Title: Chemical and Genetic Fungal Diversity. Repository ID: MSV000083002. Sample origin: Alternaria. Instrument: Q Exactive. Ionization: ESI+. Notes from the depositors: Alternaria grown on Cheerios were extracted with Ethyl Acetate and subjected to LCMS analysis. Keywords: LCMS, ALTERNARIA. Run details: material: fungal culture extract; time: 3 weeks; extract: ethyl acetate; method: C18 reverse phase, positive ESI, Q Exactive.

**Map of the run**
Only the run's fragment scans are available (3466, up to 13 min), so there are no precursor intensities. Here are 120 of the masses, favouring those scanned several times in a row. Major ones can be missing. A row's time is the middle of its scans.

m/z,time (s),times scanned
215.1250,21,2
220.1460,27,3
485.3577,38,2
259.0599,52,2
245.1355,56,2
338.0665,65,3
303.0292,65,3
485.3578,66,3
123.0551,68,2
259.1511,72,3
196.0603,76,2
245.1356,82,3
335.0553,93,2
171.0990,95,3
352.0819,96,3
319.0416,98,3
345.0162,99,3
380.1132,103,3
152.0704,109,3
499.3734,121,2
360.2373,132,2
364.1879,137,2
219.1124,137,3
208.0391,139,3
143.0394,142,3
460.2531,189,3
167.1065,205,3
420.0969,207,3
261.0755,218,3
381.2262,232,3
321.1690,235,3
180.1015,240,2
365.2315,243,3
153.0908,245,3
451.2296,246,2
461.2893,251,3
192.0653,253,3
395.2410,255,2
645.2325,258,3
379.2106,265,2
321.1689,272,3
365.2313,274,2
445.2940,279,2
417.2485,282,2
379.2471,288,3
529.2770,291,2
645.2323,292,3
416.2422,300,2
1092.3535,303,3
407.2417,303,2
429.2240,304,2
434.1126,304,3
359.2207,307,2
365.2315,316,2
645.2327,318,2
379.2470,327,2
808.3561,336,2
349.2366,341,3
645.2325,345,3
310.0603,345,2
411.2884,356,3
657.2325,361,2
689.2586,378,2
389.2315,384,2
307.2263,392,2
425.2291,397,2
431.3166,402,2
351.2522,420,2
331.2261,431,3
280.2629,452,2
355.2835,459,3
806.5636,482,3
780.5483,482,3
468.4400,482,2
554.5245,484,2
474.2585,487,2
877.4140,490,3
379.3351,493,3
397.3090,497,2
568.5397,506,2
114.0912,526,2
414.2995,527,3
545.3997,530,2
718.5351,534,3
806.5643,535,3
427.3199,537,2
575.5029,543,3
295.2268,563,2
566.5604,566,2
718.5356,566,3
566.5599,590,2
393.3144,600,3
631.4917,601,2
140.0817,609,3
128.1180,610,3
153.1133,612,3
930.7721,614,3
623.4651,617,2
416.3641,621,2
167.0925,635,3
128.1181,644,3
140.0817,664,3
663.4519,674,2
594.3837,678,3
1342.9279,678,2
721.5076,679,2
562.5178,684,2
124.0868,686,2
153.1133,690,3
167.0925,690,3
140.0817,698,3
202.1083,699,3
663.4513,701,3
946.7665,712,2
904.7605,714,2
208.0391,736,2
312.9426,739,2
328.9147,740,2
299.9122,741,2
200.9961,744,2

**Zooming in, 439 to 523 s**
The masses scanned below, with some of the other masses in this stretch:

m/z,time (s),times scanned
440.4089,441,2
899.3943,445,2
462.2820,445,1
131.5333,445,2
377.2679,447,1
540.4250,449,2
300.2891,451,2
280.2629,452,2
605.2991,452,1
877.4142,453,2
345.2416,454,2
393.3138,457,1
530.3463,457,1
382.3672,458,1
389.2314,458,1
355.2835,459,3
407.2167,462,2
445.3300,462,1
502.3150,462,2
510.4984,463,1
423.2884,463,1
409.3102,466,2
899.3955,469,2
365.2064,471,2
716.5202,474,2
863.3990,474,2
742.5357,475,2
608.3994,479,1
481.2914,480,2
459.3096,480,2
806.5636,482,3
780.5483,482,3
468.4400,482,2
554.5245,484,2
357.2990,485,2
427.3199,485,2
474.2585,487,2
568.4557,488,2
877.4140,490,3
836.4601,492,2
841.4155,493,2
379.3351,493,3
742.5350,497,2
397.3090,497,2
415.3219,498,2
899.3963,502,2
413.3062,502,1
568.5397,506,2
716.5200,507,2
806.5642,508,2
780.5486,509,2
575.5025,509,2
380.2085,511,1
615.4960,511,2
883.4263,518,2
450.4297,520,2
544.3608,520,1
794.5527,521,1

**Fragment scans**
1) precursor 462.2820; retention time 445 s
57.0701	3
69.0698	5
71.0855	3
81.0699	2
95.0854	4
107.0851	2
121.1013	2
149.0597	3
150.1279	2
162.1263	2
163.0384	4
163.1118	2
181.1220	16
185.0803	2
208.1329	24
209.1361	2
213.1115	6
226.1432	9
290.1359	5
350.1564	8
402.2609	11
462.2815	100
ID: Losses from the precursor: C2H4O2 to 402.2609. Likely formula C24H41NO6 ([M+Na]+, ion C24H41NNaO6+). Estimated probability 0.80.

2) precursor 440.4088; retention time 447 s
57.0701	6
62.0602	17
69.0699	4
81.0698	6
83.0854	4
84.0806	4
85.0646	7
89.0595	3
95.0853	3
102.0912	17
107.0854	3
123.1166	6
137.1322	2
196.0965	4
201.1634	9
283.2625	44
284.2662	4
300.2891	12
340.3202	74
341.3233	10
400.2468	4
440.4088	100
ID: Likely formula C27H53NO3 ([M+H]+, ion C27H54NO3+). Estimated probability 0.95.
Chance of each structure for C27H53NO3 [M+H]+: CCCCCCCCCCCCCCCC(=O)OCCN1C(C)(C)CC(O)CC1(C)C (in silico), p=0.20; other, p=0.80

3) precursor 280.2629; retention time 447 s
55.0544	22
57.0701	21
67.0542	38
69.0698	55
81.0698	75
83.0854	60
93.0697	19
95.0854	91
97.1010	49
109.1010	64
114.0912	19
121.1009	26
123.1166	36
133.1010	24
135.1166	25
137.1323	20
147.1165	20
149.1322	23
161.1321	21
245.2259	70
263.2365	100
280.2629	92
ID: Losses from the precursor: NH3 to 263.2365, H2O + NH3 to 245.2259. Assigned ions: 263.2365 C18H31O+, 95.0854 C7H11+. Tentatively the lipid FA 18:2 amide (C18H33NO, [M+H]+). Estimated probability 0.66.

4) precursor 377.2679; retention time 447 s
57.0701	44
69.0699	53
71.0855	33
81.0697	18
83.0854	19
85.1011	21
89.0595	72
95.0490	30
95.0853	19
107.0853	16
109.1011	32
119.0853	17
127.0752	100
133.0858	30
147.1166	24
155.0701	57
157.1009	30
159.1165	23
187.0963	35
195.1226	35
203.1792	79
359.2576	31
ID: Losses from the precursor: H2O to 359.2576. Likely formula C23H36O4 ([M+H]+, ion C23H37O4+). Estimated probability 0.84.

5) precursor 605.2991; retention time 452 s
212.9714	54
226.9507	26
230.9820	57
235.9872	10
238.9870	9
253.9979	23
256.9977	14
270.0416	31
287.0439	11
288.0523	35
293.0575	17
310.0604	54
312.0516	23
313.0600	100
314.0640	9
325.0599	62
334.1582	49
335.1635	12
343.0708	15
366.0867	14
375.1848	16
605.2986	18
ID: Ranked ion formulas (unconfirmed): C30H45N4O7S+, score 0.08.

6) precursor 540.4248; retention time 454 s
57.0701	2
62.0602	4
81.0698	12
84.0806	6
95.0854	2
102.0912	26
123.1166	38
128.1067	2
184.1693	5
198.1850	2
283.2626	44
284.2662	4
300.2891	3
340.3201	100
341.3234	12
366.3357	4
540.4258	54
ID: Likely formula C31H57NO6 ([M+H]+, ion C31H58NO6+). Estimated probability 0.95. Likely class: Fatty Acyls.
Chance of each structure for C31H57NO6 [M+H]+: CCCCCCCCCCCCCCCC(=O)OCCN1C(C)(C)CC(OC(=O)CCC(=O)O)CC1(C)C (in silico), p=0.23; other, p=0.77

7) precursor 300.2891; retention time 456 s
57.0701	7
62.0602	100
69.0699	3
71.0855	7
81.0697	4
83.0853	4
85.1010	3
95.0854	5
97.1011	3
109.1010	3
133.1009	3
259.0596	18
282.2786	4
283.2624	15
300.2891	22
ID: [M+H]+, C18H37NO2, CCCCCCCCCCCCCCCC(=O)NCCO, Palmitoylethanolamide [level 2] The spectrum does not place double bonds or branches. Compound class: Organic acids and derivatives > Carboximidic acids and derivatives.

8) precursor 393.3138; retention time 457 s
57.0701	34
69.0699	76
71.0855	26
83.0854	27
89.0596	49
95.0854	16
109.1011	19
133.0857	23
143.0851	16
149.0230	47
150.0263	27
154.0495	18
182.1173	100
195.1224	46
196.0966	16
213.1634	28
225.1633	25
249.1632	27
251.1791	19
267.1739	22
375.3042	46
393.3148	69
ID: Losses from the precursor: H2O to 375.3042. Assigned ions: 375.3042 C28H39+, 69.0699 C5H9+, 57.0701 C4H9+. Ion formula C28H41O+; adduct and structure open. Estimated probability 0.96. Likely class: Steroids and steroid derivatives.

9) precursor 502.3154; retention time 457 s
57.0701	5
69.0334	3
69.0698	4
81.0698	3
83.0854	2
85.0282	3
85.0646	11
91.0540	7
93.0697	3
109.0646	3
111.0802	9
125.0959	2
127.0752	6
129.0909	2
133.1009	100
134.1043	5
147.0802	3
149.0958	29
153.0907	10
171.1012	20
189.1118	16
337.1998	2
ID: Level 3: C29H40O6 | [M+NH4]+ | CCCc1ccc(C2OC(C(O)CO)C3OC(c4ccc(CCC)cc4)OC(CCC)C3O2)cc1 or isomer. Belongs to Benzenoids > Benzene and substituted derivatives.

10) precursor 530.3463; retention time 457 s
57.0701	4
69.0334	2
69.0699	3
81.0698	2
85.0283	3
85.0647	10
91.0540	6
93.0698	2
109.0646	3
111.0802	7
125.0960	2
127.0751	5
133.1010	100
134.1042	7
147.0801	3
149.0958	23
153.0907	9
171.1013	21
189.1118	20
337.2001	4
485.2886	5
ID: Ion formula C31H48NO6+; adduct and structure open. Estimated probability 0.97.

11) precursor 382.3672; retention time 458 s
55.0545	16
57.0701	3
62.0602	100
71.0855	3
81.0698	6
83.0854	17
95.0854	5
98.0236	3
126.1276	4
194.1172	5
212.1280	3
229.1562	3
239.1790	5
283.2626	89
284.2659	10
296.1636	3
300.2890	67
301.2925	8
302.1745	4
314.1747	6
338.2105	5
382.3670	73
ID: Level 3: NAE 22:1 | C24H47NO2 | [M+H]+.

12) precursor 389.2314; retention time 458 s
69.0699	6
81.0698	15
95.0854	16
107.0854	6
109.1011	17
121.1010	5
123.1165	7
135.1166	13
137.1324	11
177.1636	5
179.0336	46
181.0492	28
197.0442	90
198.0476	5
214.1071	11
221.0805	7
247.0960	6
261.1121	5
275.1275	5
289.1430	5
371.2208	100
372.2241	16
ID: Fragments: 371.2208 C23H31O4+, 197.0442 C9H9O5+, 181.0492 C9H9O4+, 179.0336 C9H7O4+, 109.1011 C8H13+, 95.0854 C7H11+. Ion formula C23H33O5+; adduct and structure open. Estimated probability 0.99.

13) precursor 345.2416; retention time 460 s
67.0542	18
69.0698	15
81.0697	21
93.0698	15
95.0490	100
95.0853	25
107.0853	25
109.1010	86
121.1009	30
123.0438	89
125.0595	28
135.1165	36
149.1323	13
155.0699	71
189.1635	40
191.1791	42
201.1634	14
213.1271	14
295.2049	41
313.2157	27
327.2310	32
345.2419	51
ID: Ion formula C22H33O3+; adduct and structure open. Estimated probability 1.00. Likely class: Prenol lipids.

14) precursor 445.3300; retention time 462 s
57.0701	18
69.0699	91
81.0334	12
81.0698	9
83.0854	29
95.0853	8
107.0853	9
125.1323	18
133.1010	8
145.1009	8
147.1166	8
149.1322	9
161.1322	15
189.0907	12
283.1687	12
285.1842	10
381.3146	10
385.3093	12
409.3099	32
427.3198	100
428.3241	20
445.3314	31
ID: Fragment formulas: 427.3198 C28H43O3+, 69.0699 C5H9+. Ion formula C28H45O4+; adduct and structure open. Estimated probability 1.00.

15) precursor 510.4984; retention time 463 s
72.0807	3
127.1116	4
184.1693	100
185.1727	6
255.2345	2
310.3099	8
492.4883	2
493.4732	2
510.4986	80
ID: Likely formula C31H63N3O2 ([M+H]+, ion C31H64N3O2+). Estimated probability 0.98.
Chance of each structure for C31H63N3O2 [M+H]+: CCCCCCCCCCCCCCCC(=O)NCCCCNCCCNC(=O)CCCCCCC (in silico), p=0.20; other, p=0.80

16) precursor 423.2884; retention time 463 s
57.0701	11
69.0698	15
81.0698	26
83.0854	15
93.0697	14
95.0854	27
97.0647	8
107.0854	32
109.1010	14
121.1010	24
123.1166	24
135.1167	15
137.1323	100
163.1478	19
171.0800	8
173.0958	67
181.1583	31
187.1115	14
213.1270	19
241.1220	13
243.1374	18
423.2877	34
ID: Tentative composition C28H39O3+. Estimated probability 0.81.

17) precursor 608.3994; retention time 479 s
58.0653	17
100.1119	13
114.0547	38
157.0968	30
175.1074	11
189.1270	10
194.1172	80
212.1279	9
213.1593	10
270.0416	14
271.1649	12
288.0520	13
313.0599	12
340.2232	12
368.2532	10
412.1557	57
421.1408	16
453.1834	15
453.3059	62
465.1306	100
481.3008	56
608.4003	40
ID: Assigned product ions: 453.3059 C23H41N4O5+, 194.1172 C11H16NO2+. Likely formula C31H53N5O7 ([M+H]+, ion C31H54N5O7+). Estimated probability 0.99. Likely class: Peptidomimetics.
Chance of each structure for C31H53N5O7 [M+H]+: CCC(C)C1NC(=O)C2CCCN2C(=O)C(C(C)CC)OC(=O)CCNC(=O)C(C)N(C)C(=O)C(C(C)CC)N(C)C1=O, p=0.10; CCC(C)C1N=C(O)C2CCCN2C(=O)C(CC(C)C)OC(=O)CCN=C(O)C(C)N(C)C(=O)C(C(C)CC)N(C)C1=O, p=0.05; other, p=0.85

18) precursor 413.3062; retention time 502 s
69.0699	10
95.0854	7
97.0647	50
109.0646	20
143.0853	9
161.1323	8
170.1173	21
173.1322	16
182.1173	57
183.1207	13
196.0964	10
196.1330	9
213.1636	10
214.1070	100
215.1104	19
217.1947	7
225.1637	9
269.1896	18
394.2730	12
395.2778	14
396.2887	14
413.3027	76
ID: Tentative composition C27H41O3+. Some main peaks are unassigned, so the spectrum may be mixed.

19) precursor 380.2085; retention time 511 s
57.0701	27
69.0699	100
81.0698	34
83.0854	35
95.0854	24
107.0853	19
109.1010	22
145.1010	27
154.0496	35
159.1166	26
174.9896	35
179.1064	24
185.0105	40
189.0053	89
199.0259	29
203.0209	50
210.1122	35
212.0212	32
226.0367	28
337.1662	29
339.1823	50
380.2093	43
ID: Low-mass fragments fit 154.0496 C7H8NO3+, 145.1010 C11H13+, 83.0854 C6H11+, 81.0698 C6H9+, 69.0699 C5H9+.

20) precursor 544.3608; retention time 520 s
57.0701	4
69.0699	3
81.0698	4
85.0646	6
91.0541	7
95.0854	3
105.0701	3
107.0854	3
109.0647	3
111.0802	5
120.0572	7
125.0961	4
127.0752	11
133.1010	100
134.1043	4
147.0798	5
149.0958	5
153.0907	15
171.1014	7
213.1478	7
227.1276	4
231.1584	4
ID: Tentative composition C32H50NO6+. Estimated probability 0.69.

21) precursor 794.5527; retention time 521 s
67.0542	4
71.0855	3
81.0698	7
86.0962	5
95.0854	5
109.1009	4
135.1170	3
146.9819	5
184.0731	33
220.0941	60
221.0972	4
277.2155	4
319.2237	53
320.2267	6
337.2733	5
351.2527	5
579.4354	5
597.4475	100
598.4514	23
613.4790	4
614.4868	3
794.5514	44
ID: Low-mass fragments fit 95.0854 C7H11+, 86.0962 C5H12N+, 81.0698 C6H9+.

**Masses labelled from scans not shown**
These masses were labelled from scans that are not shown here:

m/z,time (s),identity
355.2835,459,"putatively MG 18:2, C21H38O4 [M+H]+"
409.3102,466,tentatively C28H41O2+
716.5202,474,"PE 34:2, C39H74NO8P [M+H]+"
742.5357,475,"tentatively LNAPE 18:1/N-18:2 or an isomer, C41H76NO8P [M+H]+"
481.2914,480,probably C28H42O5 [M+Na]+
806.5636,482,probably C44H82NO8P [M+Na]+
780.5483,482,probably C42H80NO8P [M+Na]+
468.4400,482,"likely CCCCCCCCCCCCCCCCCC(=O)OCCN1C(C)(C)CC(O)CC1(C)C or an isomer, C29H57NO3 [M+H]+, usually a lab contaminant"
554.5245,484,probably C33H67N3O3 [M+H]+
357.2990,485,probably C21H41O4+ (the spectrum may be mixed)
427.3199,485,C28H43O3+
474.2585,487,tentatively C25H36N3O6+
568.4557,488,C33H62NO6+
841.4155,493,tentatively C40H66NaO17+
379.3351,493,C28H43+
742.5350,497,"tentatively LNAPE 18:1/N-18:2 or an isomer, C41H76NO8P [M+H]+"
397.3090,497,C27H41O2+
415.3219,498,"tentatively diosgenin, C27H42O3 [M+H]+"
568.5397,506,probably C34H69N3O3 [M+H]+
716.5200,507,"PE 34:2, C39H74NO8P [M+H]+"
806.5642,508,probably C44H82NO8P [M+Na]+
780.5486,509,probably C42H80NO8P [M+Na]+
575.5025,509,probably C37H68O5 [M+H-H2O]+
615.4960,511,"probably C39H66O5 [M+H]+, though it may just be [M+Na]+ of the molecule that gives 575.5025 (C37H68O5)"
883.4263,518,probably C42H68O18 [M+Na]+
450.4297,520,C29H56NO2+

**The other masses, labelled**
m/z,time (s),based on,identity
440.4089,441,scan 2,probably C27H53NO3 [M+H]+
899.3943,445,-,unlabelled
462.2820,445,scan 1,probably C24H41NO6 [M+Na]+
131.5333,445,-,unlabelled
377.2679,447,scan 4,probably C23H36O4 [M+H]+
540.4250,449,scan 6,probably C31H57NO6 [M+H]+
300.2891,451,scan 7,"putatively Palmitoylethanolamide or an isomer, C18H37NO2 [M+H]+"
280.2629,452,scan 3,"tentatively FA 18:2 amide, C18H33NO [M+H]+"
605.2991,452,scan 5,unlabelled
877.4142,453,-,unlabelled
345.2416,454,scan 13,C22H33O3+
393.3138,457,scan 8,C28H41O+
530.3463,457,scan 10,C31H48NO6+
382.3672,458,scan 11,"NAE 22:1, C24H47NO2 [M+H]+"
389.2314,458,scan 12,C23H33O5+
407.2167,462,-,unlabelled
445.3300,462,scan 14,C28H45O4+
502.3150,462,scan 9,"tentatively CCCc1ccc(C2OC(C(O)CO)C3OC(c4ccc(CCC)cc4)OC(CCC)C3O2)cc1 or an isomer, C29H40O6 [M+NH4]+"
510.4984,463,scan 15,probably C31H63N3O2 [M+H]+
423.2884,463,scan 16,tentatively C28H39O3+
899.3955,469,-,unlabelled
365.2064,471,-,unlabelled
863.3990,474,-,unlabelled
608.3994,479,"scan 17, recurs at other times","probably C31H53N5O7 [M+H]+ (perhaps background, or a peak's tail)"
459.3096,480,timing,probably [M+H]+ of the molecule that gives 481.2914 (C28H42O5)
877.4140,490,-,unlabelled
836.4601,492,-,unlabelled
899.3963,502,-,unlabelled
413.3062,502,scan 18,tentatively C27H41O3+ (the spectrum may be mixed)
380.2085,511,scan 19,unlabelled
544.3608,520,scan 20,tentatively C32H50NO6+
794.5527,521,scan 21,unlabelled

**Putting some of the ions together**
- At 480 s, 2 masses probably come from one molecule, C28H42O5: 481.2914 [M+Na]+ and 459.3096 [M+H]+.